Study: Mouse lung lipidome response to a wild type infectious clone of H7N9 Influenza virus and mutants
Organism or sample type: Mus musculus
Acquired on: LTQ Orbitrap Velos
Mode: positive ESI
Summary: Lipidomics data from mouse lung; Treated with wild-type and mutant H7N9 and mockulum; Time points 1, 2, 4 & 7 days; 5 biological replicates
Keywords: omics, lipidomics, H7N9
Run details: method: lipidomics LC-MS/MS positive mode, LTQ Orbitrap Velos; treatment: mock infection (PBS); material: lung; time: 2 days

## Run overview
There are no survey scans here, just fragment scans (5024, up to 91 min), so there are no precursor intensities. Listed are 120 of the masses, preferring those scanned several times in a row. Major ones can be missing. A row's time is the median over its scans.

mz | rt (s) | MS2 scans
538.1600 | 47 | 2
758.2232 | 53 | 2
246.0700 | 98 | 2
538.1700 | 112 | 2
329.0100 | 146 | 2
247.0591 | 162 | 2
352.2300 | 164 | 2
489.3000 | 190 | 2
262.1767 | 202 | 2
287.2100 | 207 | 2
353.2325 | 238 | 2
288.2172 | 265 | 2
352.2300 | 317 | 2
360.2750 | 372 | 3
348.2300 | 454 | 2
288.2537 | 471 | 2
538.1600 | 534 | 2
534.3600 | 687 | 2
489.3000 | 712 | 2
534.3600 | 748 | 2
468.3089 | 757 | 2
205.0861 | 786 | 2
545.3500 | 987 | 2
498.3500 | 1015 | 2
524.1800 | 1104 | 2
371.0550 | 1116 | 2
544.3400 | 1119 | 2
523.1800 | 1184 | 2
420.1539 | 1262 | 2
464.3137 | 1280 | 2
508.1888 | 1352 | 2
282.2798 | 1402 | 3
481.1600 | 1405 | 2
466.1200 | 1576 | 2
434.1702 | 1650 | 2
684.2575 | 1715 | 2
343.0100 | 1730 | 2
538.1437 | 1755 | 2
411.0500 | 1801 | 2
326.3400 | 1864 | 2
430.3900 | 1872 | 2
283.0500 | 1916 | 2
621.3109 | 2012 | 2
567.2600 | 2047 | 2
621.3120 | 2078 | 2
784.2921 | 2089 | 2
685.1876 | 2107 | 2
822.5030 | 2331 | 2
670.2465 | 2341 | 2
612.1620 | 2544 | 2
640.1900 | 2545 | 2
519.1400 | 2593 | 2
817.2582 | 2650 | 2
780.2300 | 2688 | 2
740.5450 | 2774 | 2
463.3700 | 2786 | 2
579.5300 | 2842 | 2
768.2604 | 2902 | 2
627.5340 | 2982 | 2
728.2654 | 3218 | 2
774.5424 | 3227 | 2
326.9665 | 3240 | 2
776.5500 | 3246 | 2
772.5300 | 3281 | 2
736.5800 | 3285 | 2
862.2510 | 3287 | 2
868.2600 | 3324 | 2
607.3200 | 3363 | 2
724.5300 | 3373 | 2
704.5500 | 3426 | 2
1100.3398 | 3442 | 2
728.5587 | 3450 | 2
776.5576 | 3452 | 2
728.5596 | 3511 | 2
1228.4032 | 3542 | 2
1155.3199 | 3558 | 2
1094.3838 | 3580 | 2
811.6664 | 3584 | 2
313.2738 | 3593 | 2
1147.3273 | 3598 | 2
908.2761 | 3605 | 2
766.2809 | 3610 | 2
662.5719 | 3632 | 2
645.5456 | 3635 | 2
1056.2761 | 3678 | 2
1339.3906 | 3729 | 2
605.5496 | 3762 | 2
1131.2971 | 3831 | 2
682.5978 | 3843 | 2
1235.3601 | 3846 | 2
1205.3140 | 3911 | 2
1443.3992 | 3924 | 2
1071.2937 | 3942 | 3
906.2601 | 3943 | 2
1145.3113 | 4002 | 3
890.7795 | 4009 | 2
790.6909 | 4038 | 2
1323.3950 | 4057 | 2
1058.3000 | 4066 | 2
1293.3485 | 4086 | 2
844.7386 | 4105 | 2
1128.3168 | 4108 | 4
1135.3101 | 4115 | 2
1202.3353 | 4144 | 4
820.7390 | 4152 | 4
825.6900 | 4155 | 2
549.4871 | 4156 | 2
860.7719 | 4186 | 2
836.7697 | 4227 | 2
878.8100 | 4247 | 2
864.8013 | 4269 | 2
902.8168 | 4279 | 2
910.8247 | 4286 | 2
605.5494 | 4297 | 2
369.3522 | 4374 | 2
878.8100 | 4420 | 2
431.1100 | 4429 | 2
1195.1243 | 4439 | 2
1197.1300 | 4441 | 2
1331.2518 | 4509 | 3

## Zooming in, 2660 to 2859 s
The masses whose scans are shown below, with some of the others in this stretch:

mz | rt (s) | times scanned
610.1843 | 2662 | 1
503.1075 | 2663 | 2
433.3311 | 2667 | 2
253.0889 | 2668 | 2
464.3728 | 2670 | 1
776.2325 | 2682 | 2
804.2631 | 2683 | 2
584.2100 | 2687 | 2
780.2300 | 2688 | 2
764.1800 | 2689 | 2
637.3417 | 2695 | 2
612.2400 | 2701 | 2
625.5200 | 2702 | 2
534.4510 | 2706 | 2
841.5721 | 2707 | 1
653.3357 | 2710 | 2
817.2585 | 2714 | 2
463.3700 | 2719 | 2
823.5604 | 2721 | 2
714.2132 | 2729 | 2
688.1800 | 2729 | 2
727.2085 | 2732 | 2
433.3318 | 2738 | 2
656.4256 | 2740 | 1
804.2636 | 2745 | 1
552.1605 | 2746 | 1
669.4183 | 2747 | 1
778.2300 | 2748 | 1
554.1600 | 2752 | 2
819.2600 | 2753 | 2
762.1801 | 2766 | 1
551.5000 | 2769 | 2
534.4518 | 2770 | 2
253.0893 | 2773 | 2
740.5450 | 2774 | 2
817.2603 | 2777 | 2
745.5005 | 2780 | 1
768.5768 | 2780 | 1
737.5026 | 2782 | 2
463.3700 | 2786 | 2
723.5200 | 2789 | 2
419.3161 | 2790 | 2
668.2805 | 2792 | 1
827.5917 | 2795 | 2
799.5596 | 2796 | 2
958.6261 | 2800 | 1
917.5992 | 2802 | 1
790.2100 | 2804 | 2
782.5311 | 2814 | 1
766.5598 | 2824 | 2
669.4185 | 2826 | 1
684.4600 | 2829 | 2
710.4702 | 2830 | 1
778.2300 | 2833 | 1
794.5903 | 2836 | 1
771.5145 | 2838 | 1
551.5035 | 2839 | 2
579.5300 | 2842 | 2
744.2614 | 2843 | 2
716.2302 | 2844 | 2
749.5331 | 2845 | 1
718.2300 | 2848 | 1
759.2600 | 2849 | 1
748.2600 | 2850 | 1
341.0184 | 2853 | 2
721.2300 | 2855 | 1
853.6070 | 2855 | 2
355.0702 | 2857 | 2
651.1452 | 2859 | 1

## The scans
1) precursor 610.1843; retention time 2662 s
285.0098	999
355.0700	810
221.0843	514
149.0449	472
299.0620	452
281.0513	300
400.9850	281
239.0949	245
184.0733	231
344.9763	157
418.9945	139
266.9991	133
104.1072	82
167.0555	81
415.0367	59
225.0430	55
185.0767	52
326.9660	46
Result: Fragments with one fitting formula: 149.0449 C5H9O5+, 104.1072 C5H14NO+.

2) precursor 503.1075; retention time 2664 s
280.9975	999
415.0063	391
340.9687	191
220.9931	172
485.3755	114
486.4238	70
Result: Likely siloxane background ion. A better scan would help confirm this. Confidence 0.93.

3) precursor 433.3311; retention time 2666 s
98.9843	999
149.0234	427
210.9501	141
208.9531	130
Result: Ion formula probably C27H45O4+. Some main peaks are unassigned, so the spectrum may be mixed.

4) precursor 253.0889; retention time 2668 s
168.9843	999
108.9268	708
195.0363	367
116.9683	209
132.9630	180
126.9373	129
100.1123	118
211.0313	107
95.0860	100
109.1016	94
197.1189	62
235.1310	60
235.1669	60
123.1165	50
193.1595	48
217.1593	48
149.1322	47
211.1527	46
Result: Fragments with one fitting formula: 123.1165 C9H15+, 109.1016 C8H13+, 95.0860 C7H11+.

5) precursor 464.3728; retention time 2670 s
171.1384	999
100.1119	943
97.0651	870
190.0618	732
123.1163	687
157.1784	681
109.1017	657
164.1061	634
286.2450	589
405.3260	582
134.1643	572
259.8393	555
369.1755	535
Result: Ion formula probably C28H50NO4+. Confidence 0.55.
Fragment ions:
- 97.0651 = C6H9O+
- 100.1119 = C6H14N+
- 109.1017 = C8H13+
- 123.1163 = C9H15+
- 171.1384 = C10H19O2+
- 190.0618 = C11H10O3+•
- 405.3260 = C25H43NO3+•

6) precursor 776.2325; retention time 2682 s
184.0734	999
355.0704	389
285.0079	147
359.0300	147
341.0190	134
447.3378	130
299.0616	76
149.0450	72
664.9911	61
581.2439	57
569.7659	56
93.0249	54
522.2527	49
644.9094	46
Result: Likely siloxane background ion. Confidence 0.95.

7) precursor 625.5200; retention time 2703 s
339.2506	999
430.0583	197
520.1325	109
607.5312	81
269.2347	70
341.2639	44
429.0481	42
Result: Ion formula probably C41H69O4+. A better scan would help confirm this.

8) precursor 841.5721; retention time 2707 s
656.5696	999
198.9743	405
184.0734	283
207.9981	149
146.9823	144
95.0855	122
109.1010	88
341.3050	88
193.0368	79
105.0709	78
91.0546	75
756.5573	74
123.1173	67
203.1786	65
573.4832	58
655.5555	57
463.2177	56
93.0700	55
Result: Fragments with one fitting formula: 123.1173 C9H15+, 109.1010 C8H13+, 95.0855 C7H11+, 93.0700 C7H9+, 91.0546 C7H7+.

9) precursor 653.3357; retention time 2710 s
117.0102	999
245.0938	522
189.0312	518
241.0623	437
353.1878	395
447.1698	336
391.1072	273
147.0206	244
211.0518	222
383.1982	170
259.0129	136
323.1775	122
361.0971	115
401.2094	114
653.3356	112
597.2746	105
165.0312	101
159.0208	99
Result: Ion formula probably C34H55O8P2+. Confidence 0.50.
Fragment ions:
- 147.0206 = C5H8O3P+
- 159.0208 = C6H8O3P+
- 165.0312 = C5H10O4P+
- 189.0312 = C7H10O4P+
- 211.0518 = C10H12O3P+
- 241.0623 = C11H14O4P+
- 245.0938 = C11H18O4P+
- 259.0129 = C6H13O7P2+
- 323.1775 = C18H28O3P+
- 353.1878 = C19H30O4P+
- 361.0971 = C15H23O6P2+
- 383.1982 = C20H32O5P+
- 391.1072 = C16H25O7P2+
- 447.1698 = C20H33O7P2+
- 597.2746 = C30H47O8P2+
- 653.3356 = C34H55O8P2+ precursor

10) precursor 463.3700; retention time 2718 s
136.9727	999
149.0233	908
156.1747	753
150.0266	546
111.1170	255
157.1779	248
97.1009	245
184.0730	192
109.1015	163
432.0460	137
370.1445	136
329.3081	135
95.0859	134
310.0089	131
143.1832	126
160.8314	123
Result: Fragments with one fitting formula: 156.1747 C10H22N+, 111.1170 C8H15+, 109.1015 C8H13+, 97.1009 C7H13+, 95.0859 C7H11+.

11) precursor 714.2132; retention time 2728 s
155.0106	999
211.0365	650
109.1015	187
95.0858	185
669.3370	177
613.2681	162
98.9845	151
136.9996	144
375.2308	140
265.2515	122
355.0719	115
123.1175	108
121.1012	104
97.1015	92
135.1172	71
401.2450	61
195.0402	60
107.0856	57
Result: Fragments with one fitting formula: 135.1172 C10H15+, 123.1175 C9H15+, 121.1012 C9H13+, 109.1015 C8H13+, 107.0856 C8H11+, 97.1015 C7H13+, 95.0858 C7H11+.

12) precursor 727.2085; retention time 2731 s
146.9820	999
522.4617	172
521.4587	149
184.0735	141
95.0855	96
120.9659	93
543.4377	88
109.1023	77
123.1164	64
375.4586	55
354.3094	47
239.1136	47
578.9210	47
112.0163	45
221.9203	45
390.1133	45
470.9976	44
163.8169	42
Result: Fragments with one fitting formula: 123.1164 C9H15+, 95.0855 C7H11+.

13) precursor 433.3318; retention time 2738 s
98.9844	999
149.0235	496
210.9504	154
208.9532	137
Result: Ion formula probably C27H45O4+. A better scan would help confirm this. Some main peaks are unassigned, so the spectrum may be mixed.

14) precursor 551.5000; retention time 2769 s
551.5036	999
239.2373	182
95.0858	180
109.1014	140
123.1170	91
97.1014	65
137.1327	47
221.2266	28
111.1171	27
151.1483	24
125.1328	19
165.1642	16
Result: Ion formula C35H67O4+; adduct and structure open. Confidence 1.00. Class: Glycerolipids.
Fragment ions:
- 95.0858 = C7H11+
- 97.1014 = C7H13+
- 109.1014 = C8H13+
- 111.1171 = C8H15+
- 123.1170 = C9H15+
- 125.1328 = C9H17+
- 137.1327 = C10H17+
- 151.1483 = C11H19+
- 165.1642 = C12H21+
- 221.2266 = C16H29+
- 239.2373 = C16H31O+
- 551.5036 = C35H67O4+ precursor

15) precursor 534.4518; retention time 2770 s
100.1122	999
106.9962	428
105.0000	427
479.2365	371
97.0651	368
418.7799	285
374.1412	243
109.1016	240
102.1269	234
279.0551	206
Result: Ion formula probably C33H60NO4+.

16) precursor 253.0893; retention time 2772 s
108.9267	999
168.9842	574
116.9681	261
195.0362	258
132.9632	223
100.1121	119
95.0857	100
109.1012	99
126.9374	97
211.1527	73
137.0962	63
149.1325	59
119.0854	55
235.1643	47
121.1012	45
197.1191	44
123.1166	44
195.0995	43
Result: Fragments with one fitting formula: 149.1325 C11H17+, 137.0962 C9H13O+, 119.0854 C9H11+, 109.1012 C8H13+, 95.0857 C7H11+.

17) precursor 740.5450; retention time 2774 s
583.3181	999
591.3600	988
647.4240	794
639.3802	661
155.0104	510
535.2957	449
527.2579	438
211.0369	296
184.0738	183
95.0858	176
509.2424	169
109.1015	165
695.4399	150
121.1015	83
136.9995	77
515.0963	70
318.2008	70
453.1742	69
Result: Ion formula probably C38H79NO10P+. This ion alone may not settle the call. Some main peaks are unassigned, so the spectrum may be mixed.

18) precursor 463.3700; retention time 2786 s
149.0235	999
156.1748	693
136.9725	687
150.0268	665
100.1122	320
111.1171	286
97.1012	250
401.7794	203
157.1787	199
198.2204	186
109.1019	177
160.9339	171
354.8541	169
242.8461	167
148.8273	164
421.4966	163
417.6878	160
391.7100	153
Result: Fragments with one fitting formula: 156.1748 C10H22N+, 111.1171 C8H15+, 109.1019 C8H13+, 100.1122 C6H14N+, 97.1012 C7H13+.

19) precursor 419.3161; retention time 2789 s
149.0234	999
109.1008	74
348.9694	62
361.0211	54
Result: Likely formula C26H42O4 ([M+H]+, ion C26H43O4+). Confidence 0.81. Class: Benzene and substituted derivatives.
Ranked candidates for C26H42O4 [M+H]+:
- 0.24 Diisononyl phthalate, CC(C)CCCCCCOC(=O)c1ccccc1C(=O)OCCCCCCC(C)C
- 0.06 Octyl decyl phthalate, CCCCCCCCCCOC(=O)c1ccccc1C(=O)OCCCCCCCC
- 0.04 2-O-(5-methylhexyl) 1-O-undecyl benzene-1,2-dicarboxylate, CCCCCCCCCCCOC(=O)c1ccccc1C(=O)OCCCCC(C)C
- 0.04 1-O-dodecyl 2-O-(4-methylpentyl) benzene-1,2-dicarboxylate, CCCCCCCCCCCCOC(=O)c1ccccc1C(=O)OCCCC(C)C
- 0.04 Dinonyl phthalate, CCCCCCCCCOC(=O)c1ccccc1C(=O)OCCCCCCCCC
- 0.58 something else
Fragment ions:
- 109.1008 = C8H13+
- 149.0234 = C8H5O3+

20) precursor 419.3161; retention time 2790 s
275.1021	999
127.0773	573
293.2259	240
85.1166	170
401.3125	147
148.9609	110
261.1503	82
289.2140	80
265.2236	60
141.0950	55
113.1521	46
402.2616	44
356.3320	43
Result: Ion formula C26H43O4+; adduct and structure open. A better scan would help confirm this. Some main peaks are unassigned, so the spectrum may be mixed.

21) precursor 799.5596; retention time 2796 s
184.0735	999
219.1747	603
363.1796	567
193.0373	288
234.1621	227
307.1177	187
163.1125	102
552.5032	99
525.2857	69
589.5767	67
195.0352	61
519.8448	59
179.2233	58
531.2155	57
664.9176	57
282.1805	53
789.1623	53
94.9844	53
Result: Ion formula probably C43H80N2O9P+. This ion alone may not settle the call. Confidence 0.66.
Fragment ions:
- 163.1125 = C11H15O+
- 184.0735 = C5H15NO4P+
- 193.0373 = C5H10N2O4P+
- 219.1747 = C15H23O+
- 307.1177 = C16H19O6+

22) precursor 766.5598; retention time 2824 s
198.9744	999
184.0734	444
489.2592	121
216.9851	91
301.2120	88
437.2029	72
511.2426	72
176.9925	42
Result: Ion formula probably C40H81NO10P+. A better scan would help confirm this.

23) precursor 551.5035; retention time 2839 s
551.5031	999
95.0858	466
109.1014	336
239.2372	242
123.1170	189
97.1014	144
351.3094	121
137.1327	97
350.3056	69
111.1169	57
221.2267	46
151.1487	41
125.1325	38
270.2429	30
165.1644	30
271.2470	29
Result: Ion formula C35H67O4+; adduct and structure open. Confidence 1.00. Class: Glycerolipids.
Fragment ions:
- 95.0858 = C7H11+
- 97.1014 = C7H13+
- 109.1014 = C8H13+
- 111.1169 = C8H15+
- 123.1170 = C9H15+
- 125.1325 = C9H17+
- 137.1327 = C10H17+
- 151.1487 = C11H19+
- 165.1644 = C12H21+
- 221.2267 = C16H29+
- 239.2372 = C16H31O+
- 551.5031 = C35H67O4+ precursor

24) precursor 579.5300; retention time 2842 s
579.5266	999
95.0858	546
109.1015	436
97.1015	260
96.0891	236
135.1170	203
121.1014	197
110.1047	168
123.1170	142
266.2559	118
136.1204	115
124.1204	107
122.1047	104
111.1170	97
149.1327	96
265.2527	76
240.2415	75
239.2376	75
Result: Fragments with one fitting formula: 149.1327 C11H17+, 135.1170 C10H15+, 123.1170 C9H15+, 121.1014 C9H13+, 111.1170 C8H15+, 109.1015 C8H13+, 97.1015 C7H13+, 95.0858 C7H11+.

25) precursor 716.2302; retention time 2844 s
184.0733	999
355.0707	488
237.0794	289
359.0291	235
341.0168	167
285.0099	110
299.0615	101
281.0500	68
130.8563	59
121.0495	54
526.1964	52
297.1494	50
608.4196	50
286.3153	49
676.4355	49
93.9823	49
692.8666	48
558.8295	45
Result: Likely siloxane background ion. Confidence 0.95.

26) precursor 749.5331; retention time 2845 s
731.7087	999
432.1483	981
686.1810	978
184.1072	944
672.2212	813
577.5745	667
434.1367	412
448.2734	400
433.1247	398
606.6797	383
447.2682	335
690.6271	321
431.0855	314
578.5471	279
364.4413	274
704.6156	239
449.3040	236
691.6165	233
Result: Ion formula probably C40H78O10P+. A better scan would help confirm this. Some main peaks are unassigned, so the spectrum may be mixed.

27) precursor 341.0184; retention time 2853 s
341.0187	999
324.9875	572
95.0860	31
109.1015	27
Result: Ranked ion formulas (unconfirmed): C10H15O9P2+, score 0.64; C12H15KO7P+, score 0.15. If right, neutral C10H14O9P2, [M+H]+. Under C10H15O9P2+: assigned ions: 324.9875 C9H11O9P2+, 109.1015 C8H13+, 95.0860 C7H11+.

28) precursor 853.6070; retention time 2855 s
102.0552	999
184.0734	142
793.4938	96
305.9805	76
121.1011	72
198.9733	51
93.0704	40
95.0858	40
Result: Fragments with one fitting formula: 121.1011 C9H13+, 102.0552 C4H8NO2+.

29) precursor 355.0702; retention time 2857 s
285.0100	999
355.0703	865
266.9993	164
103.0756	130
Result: Likely siloxane background ion. Confidence 0.95.

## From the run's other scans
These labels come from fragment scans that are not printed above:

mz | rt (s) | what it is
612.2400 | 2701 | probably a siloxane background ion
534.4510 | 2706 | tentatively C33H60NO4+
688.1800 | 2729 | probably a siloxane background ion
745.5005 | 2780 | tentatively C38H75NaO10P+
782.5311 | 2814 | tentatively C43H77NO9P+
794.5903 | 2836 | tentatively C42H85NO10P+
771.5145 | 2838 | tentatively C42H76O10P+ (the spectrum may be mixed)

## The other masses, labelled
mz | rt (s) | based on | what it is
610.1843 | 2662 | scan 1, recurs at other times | no label (perhaps background, or a peak's tail)
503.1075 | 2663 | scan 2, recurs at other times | probably a siloxane background ion (perhaps background, or a peak's tail)
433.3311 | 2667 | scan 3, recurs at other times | tentatively C27H45O4+ (the spectrum may be mixed) (perhaps background, or a peak's tail)
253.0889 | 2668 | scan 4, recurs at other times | no label (perhaps background, or a peak's tail)
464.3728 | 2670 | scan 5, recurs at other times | tentatively C28H50NO4+ (perhaps background, or a peak's tail)
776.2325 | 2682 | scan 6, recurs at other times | probably a siloxane background ion (perhaps background, or a peak's tail)
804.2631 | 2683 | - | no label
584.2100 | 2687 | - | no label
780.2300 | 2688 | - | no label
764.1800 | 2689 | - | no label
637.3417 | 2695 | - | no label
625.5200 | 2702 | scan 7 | tentatively C41H69O4+
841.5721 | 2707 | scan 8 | no label
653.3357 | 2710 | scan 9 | tentatively C34H55O8P2+
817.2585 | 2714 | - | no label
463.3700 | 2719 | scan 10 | no label
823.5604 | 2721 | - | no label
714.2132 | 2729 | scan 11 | no label
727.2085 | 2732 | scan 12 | no label
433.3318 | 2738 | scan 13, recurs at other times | tentatively C27H45O4+ (the spectrum may be mixed) (perhaps background, or a peak's tail)
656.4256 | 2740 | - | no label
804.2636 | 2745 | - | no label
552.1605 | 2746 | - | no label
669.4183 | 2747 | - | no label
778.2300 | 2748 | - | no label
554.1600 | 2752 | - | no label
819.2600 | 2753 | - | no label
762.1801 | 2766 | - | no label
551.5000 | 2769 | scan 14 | C35H67O4+
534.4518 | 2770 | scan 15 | tentatively C33H60NO4+
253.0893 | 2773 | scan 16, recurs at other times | no label (perhaps background, or a peak's tail)
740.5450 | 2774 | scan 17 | tentatively C38H79NO10P+ (the spectrum may be mixed)
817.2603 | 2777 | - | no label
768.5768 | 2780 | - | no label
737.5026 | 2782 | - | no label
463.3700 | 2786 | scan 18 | no label
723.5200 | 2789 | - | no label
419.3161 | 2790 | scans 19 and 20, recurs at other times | probably C26H42O4 [M+H]+ (perhaps background, or a peak's tail)
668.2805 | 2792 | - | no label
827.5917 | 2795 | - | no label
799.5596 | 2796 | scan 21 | tentatively C43H80N2O9P+
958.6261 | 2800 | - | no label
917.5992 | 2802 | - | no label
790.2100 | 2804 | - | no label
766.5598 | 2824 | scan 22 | tentatively C40H81NO10P+
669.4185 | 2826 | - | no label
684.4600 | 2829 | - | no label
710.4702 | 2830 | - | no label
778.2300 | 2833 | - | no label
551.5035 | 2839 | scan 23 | C35H67O4+
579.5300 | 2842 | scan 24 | no label
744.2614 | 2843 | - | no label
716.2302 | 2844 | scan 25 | probably a siloxane background ion
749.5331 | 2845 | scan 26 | tentatively C40H78O10P+ (the spectrum may be mixed)
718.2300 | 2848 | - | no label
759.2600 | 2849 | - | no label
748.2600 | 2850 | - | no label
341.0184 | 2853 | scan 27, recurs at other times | no label (perhaps background, or a peak's tail)
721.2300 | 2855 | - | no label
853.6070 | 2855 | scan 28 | no label
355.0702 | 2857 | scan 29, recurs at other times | probably a siloxane background ion (perhaps background, or a peak's tail)
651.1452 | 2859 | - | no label